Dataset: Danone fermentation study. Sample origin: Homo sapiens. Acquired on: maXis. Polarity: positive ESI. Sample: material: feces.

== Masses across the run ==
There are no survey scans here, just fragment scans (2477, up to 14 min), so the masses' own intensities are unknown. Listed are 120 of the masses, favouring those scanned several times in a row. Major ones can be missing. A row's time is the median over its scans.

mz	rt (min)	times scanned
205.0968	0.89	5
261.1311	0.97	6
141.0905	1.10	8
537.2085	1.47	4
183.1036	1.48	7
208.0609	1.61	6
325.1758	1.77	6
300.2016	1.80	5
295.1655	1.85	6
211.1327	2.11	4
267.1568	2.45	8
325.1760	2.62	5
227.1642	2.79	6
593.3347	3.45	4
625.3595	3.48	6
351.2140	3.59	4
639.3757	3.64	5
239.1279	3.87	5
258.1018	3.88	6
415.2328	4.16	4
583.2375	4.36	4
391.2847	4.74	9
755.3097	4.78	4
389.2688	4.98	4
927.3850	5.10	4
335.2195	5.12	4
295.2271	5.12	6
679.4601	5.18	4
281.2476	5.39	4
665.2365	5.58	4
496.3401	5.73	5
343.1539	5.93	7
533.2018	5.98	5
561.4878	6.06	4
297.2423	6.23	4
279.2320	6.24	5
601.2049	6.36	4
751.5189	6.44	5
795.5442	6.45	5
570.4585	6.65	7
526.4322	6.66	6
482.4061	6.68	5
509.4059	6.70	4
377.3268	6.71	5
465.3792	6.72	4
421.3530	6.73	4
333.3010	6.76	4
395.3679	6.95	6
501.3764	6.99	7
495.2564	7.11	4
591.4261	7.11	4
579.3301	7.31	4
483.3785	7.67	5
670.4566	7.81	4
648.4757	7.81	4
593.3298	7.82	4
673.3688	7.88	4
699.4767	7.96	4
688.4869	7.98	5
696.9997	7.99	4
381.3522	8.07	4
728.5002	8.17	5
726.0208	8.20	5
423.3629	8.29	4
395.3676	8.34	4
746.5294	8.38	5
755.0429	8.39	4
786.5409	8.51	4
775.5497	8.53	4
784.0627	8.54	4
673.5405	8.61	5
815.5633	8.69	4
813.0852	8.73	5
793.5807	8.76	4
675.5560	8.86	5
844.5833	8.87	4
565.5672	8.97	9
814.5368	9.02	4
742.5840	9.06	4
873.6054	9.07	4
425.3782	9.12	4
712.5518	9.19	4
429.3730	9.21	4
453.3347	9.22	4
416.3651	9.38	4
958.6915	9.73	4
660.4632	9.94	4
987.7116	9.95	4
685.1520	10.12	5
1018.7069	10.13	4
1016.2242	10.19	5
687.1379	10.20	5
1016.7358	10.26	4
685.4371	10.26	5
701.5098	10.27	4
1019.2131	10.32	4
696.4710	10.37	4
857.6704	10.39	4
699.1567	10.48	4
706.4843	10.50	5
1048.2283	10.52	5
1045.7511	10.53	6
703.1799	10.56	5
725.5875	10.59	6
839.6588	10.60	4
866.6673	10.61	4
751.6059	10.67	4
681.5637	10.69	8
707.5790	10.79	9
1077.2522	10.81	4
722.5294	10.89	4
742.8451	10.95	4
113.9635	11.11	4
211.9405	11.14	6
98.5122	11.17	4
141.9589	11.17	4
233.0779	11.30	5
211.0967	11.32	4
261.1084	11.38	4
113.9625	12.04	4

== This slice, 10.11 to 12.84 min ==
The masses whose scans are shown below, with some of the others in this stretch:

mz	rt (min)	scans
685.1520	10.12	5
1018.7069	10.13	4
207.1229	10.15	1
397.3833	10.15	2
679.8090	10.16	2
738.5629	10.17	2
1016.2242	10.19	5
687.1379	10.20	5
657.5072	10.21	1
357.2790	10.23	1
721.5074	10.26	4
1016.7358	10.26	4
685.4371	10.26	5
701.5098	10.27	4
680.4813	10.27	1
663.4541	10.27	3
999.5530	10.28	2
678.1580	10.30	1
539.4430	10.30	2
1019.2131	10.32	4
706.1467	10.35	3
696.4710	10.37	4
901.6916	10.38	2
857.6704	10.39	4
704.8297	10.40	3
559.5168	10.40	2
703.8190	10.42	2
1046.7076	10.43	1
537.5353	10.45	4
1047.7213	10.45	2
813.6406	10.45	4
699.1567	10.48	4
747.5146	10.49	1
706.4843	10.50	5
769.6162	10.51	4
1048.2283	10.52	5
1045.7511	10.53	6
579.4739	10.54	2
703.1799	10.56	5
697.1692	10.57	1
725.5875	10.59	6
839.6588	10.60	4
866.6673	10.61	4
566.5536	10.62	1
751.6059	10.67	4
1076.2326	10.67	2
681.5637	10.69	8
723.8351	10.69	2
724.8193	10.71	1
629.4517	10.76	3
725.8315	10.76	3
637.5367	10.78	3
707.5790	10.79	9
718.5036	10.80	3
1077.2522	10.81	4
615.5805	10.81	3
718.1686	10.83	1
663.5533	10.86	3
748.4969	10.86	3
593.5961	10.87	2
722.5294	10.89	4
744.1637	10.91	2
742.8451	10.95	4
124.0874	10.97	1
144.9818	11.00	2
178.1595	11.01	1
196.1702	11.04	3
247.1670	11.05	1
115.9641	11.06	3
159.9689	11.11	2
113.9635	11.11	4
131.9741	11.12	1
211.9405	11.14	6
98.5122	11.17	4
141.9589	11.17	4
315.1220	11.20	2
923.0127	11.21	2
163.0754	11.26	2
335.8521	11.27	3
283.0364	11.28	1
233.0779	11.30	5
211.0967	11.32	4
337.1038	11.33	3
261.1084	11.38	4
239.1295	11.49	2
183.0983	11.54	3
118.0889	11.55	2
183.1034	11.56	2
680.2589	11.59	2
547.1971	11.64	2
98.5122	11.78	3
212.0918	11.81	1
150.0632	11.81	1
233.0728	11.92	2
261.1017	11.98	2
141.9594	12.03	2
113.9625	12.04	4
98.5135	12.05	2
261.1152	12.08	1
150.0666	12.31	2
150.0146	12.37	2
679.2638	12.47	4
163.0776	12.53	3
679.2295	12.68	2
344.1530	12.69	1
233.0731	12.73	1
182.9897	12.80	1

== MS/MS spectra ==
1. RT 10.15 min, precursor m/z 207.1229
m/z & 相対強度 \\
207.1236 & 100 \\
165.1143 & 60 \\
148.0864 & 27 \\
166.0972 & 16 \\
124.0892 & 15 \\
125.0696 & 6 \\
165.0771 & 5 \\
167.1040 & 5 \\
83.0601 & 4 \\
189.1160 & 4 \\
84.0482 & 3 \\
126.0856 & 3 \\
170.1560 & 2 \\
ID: Likely formula C10H14N4O ([M+H]+, ion C10H15N4O+).
Assigned peaks:
- m/z 83.0601 C4H7N2+
- m/z 148.0864 C8H10N3+ (C2H5NO lost)
- m/z 165.0771 C7H9N4O+ (C3H6 lost)
- m/z 165.1143 C8H13N4+ (C2H2O lost)
- m/z 166.0972 C8H12N3O+ (C2H3N lost)
- m/z 207.1236 C10H15N4O+ precursor

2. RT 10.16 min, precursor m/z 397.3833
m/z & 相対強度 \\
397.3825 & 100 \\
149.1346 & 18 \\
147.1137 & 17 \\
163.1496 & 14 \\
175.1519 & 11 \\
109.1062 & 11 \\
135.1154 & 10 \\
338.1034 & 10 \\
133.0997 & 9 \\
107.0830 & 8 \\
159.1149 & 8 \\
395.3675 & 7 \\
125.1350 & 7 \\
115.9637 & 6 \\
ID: The ion is C29H49+. A better scan would help confirm this.

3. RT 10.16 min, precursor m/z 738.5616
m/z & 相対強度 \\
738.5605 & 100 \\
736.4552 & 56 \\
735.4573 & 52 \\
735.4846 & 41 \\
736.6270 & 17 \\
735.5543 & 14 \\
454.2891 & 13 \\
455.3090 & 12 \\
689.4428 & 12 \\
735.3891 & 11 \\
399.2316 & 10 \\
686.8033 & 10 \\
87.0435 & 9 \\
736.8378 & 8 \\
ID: Best ion formula, uncertain: C44H77NNaO6+. Another ion of the same compound would help confirm this. Some main peaks are unassigned, so the spectrum may be mixed.

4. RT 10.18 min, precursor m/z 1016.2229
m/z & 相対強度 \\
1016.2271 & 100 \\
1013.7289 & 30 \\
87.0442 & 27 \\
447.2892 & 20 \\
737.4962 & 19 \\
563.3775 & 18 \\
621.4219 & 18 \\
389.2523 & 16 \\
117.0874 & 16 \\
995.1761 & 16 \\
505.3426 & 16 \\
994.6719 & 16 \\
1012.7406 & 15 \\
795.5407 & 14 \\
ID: Low-mass fragments fit 87.0442 C4H7O2+. No confident formula. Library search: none.

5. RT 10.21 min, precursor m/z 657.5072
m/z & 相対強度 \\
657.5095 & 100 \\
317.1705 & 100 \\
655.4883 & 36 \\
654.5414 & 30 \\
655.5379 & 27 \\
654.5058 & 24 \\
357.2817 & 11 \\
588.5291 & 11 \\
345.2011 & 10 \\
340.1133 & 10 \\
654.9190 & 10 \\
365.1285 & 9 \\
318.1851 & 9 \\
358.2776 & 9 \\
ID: Best ion formula, uncertain: C39H70NaO6+. This spectrum alone may not be enough to confirm it.

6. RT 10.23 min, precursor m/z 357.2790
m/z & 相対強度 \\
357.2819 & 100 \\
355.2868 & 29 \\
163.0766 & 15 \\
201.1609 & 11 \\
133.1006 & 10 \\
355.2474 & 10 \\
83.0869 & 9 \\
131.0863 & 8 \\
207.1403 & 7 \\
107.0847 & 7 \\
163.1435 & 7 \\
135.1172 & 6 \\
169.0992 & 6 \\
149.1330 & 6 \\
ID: Low-mass fragments fit 149.1330 C11H17+, 135.1172 C10H15+, 133.1006 C10H13+. No confident formula. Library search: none.

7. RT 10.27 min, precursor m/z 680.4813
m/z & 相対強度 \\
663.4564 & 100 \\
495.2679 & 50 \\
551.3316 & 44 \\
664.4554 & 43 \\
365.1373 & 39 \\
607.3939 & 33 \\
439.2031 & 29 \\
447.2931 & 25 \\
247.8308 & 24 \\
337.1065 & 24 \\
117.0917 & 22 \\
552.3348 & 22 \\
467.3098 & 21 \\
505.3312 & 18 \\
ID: Best ion formula, uncertain: C42H67NO4P+. A better scan would help confirm this.

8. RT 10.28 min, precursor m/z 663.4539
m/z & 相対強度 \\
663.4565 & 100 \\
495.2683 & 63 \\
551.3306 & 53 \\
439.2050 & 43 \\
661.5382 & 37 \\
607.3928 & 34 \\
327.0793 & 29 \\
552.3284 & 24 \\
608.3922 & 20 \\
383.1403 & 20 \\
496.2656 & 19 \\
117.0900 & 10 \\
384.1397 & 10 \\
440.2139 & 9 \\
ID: Likely Tris(2,4-di-tert-butylphenyl)phosphate, CC(C)(C)c1ccc(OP(=O)(Oc2ccc(C(C)(C)C)cc2C(C)(C)C)Oc2ccc(C(C)(C)C)cc2C(C)(C)C)c(C(C)(C)C)c1 (C42H63O4P, [M+H]+).

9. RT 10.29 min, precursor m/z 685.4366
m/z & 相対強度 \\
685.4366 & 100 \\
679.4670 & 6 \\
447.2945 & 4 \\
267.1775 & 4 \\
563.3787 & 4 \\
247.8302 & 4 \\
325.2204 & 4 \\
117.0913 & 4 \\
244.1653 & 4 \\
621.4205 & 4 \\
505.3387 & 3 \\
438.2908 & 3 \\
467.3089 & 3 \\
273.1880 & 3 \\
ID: Elutes with scan 8, and together they fit one molecule, C42H63O4P, as [M+H]+ there and [M+Na]+ here. So this ion is probably C42H63NaO4P+.

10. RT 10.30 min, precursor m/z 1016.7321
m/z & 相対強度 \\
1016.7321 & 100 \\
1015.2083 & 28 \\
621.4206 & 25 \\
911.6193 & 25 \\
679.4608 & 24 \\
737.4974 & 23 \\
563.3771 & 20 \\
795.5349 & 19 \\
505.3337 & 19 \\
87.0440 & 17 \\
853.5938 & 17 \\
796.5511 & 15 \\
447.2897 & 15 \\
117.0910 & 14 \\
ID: Low-mass fragments fit 117.0910 C6H13O2+, 87.0440 C4H7O2+. No confident formula. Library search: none.

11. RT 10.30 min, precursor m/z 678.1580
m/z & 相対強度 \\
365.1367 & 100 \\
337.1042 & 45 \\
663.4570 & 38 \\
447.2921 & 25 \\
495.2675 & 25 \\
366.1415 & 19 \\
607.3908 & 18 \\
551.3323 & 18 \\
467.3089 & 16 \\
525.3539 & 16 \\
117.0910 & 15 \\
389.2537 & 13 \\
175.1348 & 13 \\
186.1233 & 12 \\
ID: Low-mass fragments fit 117.0910 C6H13O2+. No confident formula. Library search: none.

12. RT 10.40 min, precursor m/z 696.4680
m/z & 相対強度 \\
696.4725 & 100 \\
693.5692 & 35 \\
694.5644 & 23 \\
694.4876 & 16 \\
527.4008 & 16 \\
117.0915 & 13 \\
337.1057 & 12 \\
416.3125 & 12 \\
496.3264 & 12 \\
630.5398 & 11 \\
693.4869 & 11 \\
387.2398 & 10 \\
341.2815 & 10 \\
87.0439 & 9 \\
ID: Low-mass fragments fit 117.0915 C6H13O2+, 87.0439 C4H7O2+. No confident formula. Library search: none.

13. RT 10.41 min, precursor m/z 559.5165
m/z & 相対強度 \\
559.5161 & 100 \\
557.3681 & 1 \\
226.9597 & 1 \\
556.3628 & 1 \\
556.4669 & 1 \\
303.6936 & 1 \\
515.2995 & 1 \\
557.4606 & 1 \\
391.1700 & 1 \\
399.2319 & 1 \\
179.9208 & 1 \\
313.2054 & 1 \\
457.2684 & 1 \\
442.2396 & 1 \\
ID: Best ion formula, uncertain: C34H68N2NaO2+. Another ion of the same compound would help confirm this.

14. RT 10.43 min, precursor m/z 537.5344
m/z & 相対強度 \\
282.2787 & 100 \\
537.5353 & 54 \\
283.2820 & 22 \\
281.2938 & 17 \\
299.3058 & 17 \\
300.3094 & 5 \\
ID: Tentatively N-[2-(hexadecanoylamino)ethyl]hexadecanamide, CCCCCCCCCCCCCCCC(=O)NCCNC(=O)CCCCCCCCCCCCCCC or a related isomer (C34H68N2O2, [M+H]+). A better scan would help confirm this.
Assigned peaks:
- m/z 282.2787 C18H36NO+
- m/z 299.3058 C18H39N2O+
- m/z 537.5353 C34H69N2O2+ precursor

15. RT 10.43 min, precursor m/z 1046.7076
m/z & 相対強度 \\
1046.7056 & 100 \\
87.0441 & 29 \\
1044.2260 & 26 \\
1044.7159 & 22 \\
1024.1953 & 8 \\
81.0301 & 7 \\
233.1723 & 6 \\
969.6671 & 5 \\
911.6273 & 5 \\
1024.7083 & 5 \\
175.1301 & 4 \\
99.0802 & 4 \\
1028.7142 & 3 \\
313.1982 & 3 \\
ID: Low-mass fragments fit 99.0802 C6H11O+, 87.0441 C4H7O2+. No confident formula. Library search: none.

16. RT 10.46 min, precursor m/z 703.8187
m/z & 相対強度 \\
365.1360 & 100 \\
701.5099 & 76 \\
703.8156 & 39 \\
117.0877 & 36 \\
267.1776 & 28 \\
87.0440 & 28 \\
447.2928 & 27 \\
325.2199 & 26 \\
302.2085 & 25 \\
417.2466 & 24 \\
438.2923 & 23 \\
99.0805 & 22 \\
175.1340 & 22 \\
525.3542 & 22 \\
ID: Low-mass fragments fit 99.0805 C6H11O+, 87.0440 C4H7O2+. No confident formula. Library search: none.

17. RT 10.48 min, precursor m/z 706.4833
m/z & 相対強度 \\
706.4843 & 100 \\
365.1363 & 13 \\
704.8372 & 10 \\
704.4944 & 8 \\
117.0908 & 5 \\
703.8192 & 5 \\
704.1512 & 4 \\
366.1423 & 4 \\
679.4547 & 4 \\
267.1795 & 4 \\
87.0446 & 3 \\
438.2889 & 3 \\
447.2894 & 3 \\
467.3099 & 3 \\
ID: Low-mass fragments fit 117.0908 C6H13O2+, 87.0446 C4H7O2+. No confident formula. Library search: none.

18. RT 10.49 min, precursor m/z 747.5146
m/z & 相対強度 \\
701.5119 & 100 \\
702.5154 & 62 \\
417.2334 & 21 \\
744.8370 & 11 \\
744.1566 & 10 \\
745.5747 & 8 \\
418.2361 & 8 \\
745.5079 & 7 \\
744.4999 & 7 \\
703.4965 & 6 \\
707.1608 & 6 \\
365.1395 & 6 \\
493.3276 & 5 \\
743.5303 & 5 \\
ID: Ranked ion formulas (unconfirmed): C42H71N2O9+ 0.60. Top candidate: [M+H]+ of C42H70N2O9. Assuming C42H71N2O9+: fragment formulas: 701.5119 C41H69N2O7+, 493.3276 C27H45N2O6+, 365.1395 C22H21O5+. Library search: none.

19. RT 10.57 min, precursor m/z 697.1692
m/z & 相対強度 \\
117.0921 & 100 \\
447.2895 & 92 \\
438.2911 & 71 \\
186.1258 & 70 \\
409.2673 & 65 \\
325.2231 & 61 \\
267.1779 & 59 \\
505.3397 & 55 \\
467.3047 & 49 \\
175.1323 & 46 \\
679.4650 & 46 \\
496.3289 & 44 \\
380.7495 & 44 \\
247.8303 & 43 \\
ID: No confident formula. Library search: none.

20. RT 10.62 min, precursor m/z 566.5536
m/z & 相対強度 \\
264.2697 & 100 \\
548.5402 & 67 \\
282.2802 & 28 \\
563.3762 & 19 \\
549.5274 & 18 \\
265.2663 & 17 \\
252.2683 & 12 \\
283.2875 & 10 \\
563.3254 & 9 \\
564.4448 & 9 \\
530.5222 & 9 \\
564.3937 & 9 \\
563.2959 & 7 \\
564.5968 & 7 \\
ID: Losses from the precursor: NH3 to 549.5274. No confident formula. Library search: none.

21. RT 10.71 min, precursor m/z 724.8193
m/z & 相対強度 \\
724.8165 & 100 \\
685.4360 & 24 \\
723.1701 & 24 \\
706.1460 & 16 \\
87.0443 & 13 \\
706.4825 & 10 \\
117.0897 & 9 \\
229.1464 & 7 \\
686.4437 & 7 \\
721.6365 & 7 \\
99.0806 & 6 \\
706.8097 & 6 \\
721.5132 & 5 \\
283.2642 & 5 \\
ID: Losses from the precursor: H2O to 706.8097. Low-mass fragments fit 99.0806 C6H11O+, 87.0443 C4H7O2+. No confident formula. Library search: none.

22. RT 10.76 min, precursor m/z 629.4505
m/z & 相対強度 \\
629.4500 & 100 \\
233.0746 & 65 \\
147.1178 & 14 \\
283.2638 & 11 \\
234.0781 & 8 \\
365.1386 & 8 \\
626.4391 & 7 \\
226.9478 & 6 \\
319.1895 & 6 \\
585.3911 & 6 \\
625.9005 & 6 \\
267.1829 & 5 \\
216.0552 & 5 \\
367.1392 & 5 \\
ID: Best ion formula, uncertain: C37H61N2O6+. A better scan would help confirm this.

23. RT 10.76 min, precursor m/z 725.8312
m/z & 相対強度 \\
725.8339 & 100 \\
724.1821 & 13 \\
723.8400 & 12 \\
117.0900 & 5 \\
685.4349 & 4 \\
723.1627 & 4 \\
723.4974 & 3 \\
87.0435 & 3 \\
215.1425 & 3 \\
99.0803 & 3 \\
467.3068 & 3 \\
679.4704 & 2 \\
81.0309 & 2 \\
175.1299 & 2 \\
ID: Low-mass fragments fit 99.0803 C6H11O+, 87.0435 C4H7O2+. No confident formula. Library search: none.

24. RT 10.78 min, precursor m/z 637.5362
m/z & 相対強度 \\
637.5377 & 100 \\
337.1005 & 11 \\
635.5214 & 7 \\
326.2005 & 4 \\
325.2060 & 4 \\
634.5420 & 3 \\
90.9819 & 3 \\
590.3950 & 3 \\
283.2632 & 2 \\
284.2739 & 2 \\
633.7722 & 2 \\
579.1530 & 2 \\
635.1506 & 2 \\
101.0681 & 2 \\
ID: Likely inorganic or metal-containing ion. A better scan would help confirm this.

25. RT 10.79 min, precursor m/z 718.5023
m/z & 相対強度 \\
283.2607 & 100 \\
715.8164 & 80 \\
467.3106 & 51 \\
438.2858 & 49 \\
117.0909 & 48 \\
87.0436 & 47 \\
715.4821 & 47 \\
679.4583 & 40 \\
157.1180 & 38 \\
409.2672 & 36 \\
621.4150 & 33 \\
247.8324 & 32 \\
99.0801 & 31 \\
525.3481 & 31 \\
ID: Low-mass fragments fit 117.0909 C6H13O2+, 99.0801 C6H11O+, 87.0436 C4H7O2+. No confident formula. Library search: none.

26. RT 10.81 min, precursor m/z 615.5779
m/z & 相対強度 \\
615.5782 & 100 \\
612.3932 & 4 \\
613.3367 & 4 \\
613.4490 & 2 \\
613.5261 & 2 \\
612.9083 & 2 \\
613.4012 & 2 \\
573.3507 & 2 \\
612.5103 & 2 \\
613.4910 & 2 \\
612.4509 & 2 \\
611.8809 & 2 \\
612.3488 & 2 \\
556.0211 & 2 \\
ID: Best ion formula, uncertain: C38H76N2NaO2+. Another ion of the same compound would help confirm this.

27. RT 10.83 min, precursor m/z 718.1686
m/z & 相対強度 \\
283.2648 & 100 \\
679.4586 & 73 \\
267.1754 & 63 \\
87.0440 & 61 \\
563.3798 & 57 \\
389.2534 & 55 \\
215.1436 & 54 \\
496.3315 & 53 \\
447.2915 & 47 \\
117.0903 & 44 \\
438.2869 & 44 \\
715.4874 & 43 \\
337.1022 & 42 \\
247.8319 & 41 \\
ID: Low-mass fragments fit 87.0440 C4H7O2+. No confident formula. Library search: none.

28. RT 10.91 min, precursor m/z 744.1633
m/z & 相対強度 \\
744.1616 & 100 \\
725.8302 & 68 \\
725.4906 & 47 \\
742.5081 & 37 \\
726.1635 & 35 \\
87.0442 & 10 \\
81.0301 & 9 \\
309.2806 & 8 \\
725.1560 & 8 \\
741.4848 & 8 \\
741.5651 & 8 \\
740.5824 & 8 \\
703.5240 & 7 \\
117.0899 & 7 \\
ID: Low-mass fragments fit 87.0442 C4H7O2+. No confident formula. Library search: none.

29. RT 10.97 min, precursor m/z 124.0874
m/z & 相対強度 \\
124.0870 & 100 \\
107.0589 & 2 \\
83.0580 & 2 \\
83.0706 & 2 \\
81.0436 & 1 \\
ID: Best ion formula, uncertain: C6H10N3+. A better scan would help confirm this.

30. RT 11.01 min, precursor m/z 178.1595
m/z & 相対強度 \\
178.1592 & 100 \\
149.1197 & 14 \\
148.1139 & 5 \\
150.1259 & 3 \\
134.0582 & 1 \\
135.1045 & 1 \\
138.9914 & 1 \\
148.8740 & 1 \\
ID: Likely formula C12H19N ([M+H]+, ion C12H20N+). A better scan would help confirm this.
Assigned peaks:
- m/z 149.1197 C10H15N+•
- m/z 178.1592 C12H20N+ precursor

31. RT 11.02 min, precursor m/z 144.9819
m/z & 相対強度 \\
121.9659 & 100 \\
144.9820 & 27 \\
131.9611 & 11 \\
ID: Likely inorganic or metal-containing ion.

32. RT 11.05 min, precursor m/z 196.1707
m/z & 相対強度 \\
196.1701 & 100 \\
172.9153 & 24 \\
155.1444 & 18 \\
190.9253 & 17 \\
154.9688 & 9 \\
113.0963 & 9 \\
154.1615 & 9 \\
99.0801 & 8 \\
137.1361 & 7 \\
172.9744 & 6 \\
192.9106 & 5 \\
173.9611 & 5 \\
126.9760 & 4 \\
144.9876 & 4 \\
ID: Low-mass fragments fit 113.0963 C7H13O+, 99.0801 C6H11O+. No confident formula. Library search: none.

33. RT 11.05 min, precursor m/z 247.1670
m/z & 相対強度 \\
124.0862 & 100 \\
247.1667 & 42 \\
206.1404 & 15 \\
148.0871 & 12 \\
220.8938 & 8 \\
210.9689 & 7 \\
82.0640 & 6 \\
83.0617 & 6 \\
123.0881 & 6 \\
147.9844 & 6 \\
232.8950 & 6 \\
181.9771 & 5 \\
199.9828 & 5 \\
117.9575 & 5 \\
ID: Best ion formula, uncertain: C12H19N6+. A better scan would help confirm this.
Assigned peaks:
- m/z 124.0862 C6H10N3+
- m/z 148.0871 C8H10N3+ (C4H9N3 lost)
- m/z 206.1404 C10H16N5+ (C2H3N lost)
- m/z 247.1667 C12H19N6+ precursor

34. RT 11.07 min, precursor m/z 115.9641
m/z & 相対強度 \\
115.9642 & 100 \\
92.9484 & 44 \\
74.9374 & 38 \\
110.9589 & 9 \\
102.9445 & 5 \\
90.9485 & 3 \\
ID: Likely inorganic or metal-containing ion.

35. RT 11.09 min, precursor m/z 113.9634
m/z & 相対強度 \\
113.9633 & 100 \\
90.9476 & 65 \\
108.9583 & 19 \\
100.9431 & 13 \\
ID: Likely inorganic or metal-containing ion.

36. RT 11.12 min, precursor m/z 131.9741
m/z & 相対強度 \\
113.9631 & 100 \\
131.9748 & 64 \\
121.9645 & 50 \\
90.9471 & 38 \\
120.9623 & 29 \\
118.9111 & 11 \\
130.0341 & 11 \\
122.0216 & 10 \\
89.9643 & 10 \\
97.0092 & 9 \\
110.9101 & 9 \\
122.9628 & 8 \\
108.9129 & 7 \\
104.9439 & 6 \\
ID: Likely inorganic or metal-containing ion.

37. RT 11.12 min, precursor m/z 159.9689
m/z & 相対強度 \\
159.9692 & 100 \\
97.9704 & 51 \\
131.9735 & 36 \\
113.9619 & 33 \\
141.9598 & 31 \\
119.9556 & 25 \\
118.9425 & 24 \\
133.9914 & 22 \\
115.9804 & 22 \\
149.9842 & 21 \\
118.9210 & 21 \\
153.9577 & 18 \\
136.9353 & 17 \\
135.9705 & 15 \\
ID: Likely inorganic or metal-containing ion.

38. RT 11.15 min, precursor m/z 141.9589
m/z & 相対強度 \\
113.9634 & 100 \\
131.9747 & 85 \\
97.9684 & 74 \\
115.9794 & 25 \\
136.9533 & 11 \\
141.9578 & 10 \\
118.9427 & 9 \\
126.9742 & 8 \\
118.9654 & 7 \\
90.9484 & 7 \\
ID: Likely inorganic or metal-containing ion.

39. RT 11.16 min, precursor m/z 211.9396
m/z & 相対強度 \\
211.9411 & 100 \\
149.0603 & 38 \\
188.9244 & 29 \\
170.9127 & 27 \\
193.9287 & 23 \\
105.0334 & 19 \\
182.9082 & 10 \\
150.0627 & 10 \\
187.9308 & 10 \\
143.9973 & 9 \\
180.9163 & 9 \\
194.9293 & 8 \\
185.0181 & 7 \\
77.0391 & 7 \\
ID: Likely inorganic or metal-containing ion.

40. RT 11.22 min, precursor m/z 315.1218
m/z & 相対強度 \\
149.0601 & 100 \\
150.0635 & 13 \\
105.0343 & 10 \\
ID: Likely Diethylene glycol dibenzoate, O=C(OCCOCCOC(=O)c1ccccc1)c1ccccc1 (C18H18O5, [M+H]+). A better scan would help confirm this.
Candidates for C18H18O5 [M+H]+, with the chance of each:
- Diethylene glycol dibenzoate, O=C(OCCOCCOC(=O)c1ccccc1)c1ccccc1 82%
- not listed 18%
Assigned peaks:
- m/z 105.0343 C7H5O+ benzoyl
- m/z 149.0601 C9H9O2+ (piece *CCOC(=O)c1ccccc1)

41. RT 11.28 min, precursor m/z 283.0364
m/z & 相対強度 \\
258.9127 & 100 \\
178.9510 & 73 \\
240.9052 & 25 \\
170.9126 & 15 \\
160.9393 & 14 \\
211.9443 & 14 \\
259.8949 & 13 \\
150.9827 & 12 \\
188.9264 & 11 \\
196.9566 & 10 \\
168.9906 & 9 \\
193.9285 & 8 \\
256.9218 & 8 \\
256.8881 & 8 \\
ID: Likely inorganic or metal-containing ion.

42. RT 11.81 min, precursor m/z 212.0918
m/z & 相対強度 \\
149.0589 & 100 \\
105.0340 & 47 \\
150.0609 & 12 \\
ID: Likely formula C10H10O4 ([M+NH4]+, ion C10H14NO4+).
Candidates for C10H10O4 [M+NH4]+, with the chance of each:
- 2-formyloxyethyl benzoate, O=COCCOC(=O)c1ccccc1 (in silico) 19%
- not listed 81%
Assigned peaks:
- m/z 105.0340 C7H5O+
- m/z 149.0589 C9H9O2+ (CH5NO2 lost)

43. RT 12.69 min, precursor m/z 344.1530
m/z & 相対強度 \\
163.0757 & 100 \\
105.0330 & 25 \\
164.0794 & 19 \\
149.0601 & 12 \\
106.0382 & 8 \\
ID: Ranked ion formulas (unconfirmed): C16H26NO5S+ 0.13. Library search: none.

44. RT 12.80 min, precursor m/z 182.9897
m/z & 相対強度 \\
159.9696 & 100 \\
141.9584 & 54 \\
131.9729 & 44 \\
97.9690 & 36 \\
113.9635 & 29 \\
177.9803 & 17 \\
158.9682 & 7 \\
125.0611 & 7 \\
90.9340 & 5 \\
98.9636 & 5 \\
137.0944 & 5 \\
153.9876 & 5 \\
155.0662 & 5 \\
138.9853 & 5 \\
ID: Likely inorganic or metal-containing ion.

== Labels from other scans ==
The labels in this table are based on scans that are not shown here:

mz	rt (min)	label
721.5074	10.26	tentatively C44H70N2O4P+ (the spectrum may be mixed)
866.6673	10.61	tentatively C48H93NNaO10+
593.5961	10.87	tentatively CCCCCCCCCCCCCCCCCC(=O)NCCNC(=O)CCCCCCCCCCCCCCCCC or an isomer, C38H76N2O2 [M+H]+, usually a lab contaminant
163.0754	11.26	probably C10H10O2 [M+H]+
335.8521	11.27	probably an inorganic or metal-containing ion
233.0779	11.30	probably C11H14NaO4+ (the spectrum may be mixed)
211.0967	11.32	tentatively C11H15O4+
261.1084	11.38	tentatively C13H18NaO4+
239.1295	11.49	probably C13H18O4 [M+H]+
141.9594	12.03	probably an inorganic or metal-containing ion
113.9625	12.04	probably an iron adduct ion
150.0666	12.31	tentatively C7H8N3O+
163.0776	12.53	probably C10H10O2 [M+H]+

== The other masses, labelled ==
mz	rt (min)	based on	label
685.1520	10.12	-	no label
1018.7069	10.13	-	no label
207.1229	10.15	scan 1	probably C10H14N4O [M+H]+
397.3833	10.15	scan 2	probably C29H49+
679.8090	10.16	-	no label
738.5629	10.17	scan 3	tentatively C44H77NNaO6+ (the spectrum may be mixed)
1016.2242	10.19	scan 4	no label
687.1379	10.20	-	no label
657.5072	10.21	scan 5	tentatively C39H70NaO6+
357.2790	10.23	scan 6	no label
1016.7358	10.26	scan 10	no label
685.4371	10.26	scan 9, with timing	probably [M+Na]+ of the molecule that gives 663.4541 (likely Tris(2,4-di-tert-butylphenyl)phosphate), usually a lab contaminant
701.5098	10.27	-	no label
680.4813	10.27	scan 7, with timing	probably [M+NH4]+ of the molecule that gives 663.4541 (likely Tris(2,4-di-tert-butylphenyl)phosphate), usually a lab contaminant
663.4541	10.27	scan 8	likely Tris(2,4-di-tert-butylphenyl)phosphate, C42H63O4P [M+H]+, usually a lab contaminant
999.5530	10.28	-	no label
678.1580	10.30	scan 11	no label
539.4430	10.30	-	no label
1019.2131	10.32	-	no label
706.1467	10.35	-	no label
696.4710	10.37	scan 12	no label
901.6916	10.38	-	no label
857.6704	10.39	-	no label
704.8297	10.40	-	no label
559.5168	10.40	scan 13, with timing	probably [M+Na]+ of the molecule that gives 537.5353 (tentatively N-[2-(hexadecanoylamino)ethyl]hexadecanamide or an isomer), usually a lab contaminant
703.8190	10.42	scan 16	no label
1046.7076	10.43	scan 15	no label
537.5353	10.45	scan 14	tentatively N-[2-(hexadecanoylamino)ethyl]hexadecanamide or an isomer, C34H68N2O2 [M+H]+, usually a lab contaminant
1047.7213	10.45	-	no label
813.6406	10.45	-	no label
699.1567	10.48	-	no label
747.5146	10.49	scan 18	no label
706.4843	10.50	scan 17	no label
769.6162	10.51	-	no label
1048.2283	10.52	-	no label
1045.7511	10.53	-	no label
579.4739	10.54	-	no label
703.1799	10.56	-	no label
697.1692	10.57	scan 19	no label
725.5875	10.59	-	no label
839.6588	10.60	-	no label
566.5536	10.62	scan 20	no label
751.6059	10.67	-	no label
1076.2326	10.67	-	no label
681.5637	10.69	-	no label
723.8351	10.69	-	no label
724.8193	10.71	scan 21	no label
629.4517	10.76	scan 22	tentatively C37H61N2O6+
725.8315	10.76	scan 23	no label
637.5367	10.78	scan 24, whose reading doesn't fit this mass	no label
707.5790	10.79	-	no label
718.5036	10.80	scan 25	no label
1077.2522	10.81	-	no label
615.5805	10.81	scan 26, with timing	probably [M+Na]+ of the molecule that gives 593.5961 (C38H76N2O2), usually a lab contaminant
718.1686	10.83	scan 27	no label
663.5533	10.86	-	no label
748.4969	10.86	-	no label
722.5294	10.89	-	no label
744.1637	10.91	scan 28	no label
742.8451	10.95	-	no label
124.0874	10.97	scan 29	tentatively C6H10N3+
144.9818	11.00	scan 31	probably an inorganic or metal-containing ion
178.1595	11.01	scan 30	probably C12H19N [M+H]+
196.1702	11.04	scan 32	no label
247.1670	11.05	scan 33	tentatively C12H19N6+
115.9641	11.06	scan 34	probably an inorganic or metal-containing ion
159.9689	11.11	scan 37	probably an inorganic or metal-containing ion
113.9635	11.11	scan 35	probably an inorganic or metal-containing ion
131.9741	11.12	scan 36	probably an inorganic or metal-containing ion
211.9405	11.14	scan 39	probably an inorganic or metal-containing ion
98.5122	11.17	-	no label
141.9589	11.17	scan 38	probably an inorganic or metal-containing ion
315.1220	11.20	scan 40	likely Diethylene glycol dibenzoate, C18H18O5 [M+H]+, usually a lab contaminant
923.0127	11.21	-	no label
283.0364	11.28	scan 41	probably an inorganic or metal-containing ion
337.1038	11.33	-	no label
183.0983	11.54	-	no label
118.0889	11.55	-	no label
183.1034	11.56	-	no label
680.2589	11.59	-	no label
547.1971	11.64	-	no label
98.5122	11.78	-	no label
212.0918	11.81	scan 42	probably C10H10O4 [M+NH4]+
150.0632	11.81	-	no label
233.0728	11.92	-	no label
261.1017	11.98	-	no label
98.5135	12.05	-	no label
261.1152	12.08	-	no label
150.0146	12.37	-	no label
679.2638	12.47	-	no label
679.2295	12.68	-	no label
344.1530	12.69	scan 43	no label
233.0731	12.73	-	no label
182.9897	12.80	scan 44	probably an inorganic or metal-containing ion

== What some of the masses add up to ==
- At 10.27 min, 3 masses probably come from one molecule, likely Tris(2,4-di-tert-butylphenyl)phosphate (C42H63O4P), usually a lab contaminant: 663.4541 [M+H]+, 685.4371 [M+Na]+ and 680.4813 [M+NH4]+.
- At 10.45 min, 2 masses probably come from one molecule, tentatively N-[2-(hexadecanoylamino)ethyl]hexadecanamide or an isomer (C34H68N2O2), usually a lab contaminant: 537.5353 [M+H]+ and 559.5168 [M+Na]+.
- At 10.87 min, 2 masses probably come from one molecule, tentatively CCCCCCCCCCCCCCCCCC(=O)NCCNC(=O)CCCCCCCCCCCCCCCCC or an isomer (C38H76N2O2), usually a lab contaminant: 593.5961 [M+H]+ and 615.5805 [M+Na]+.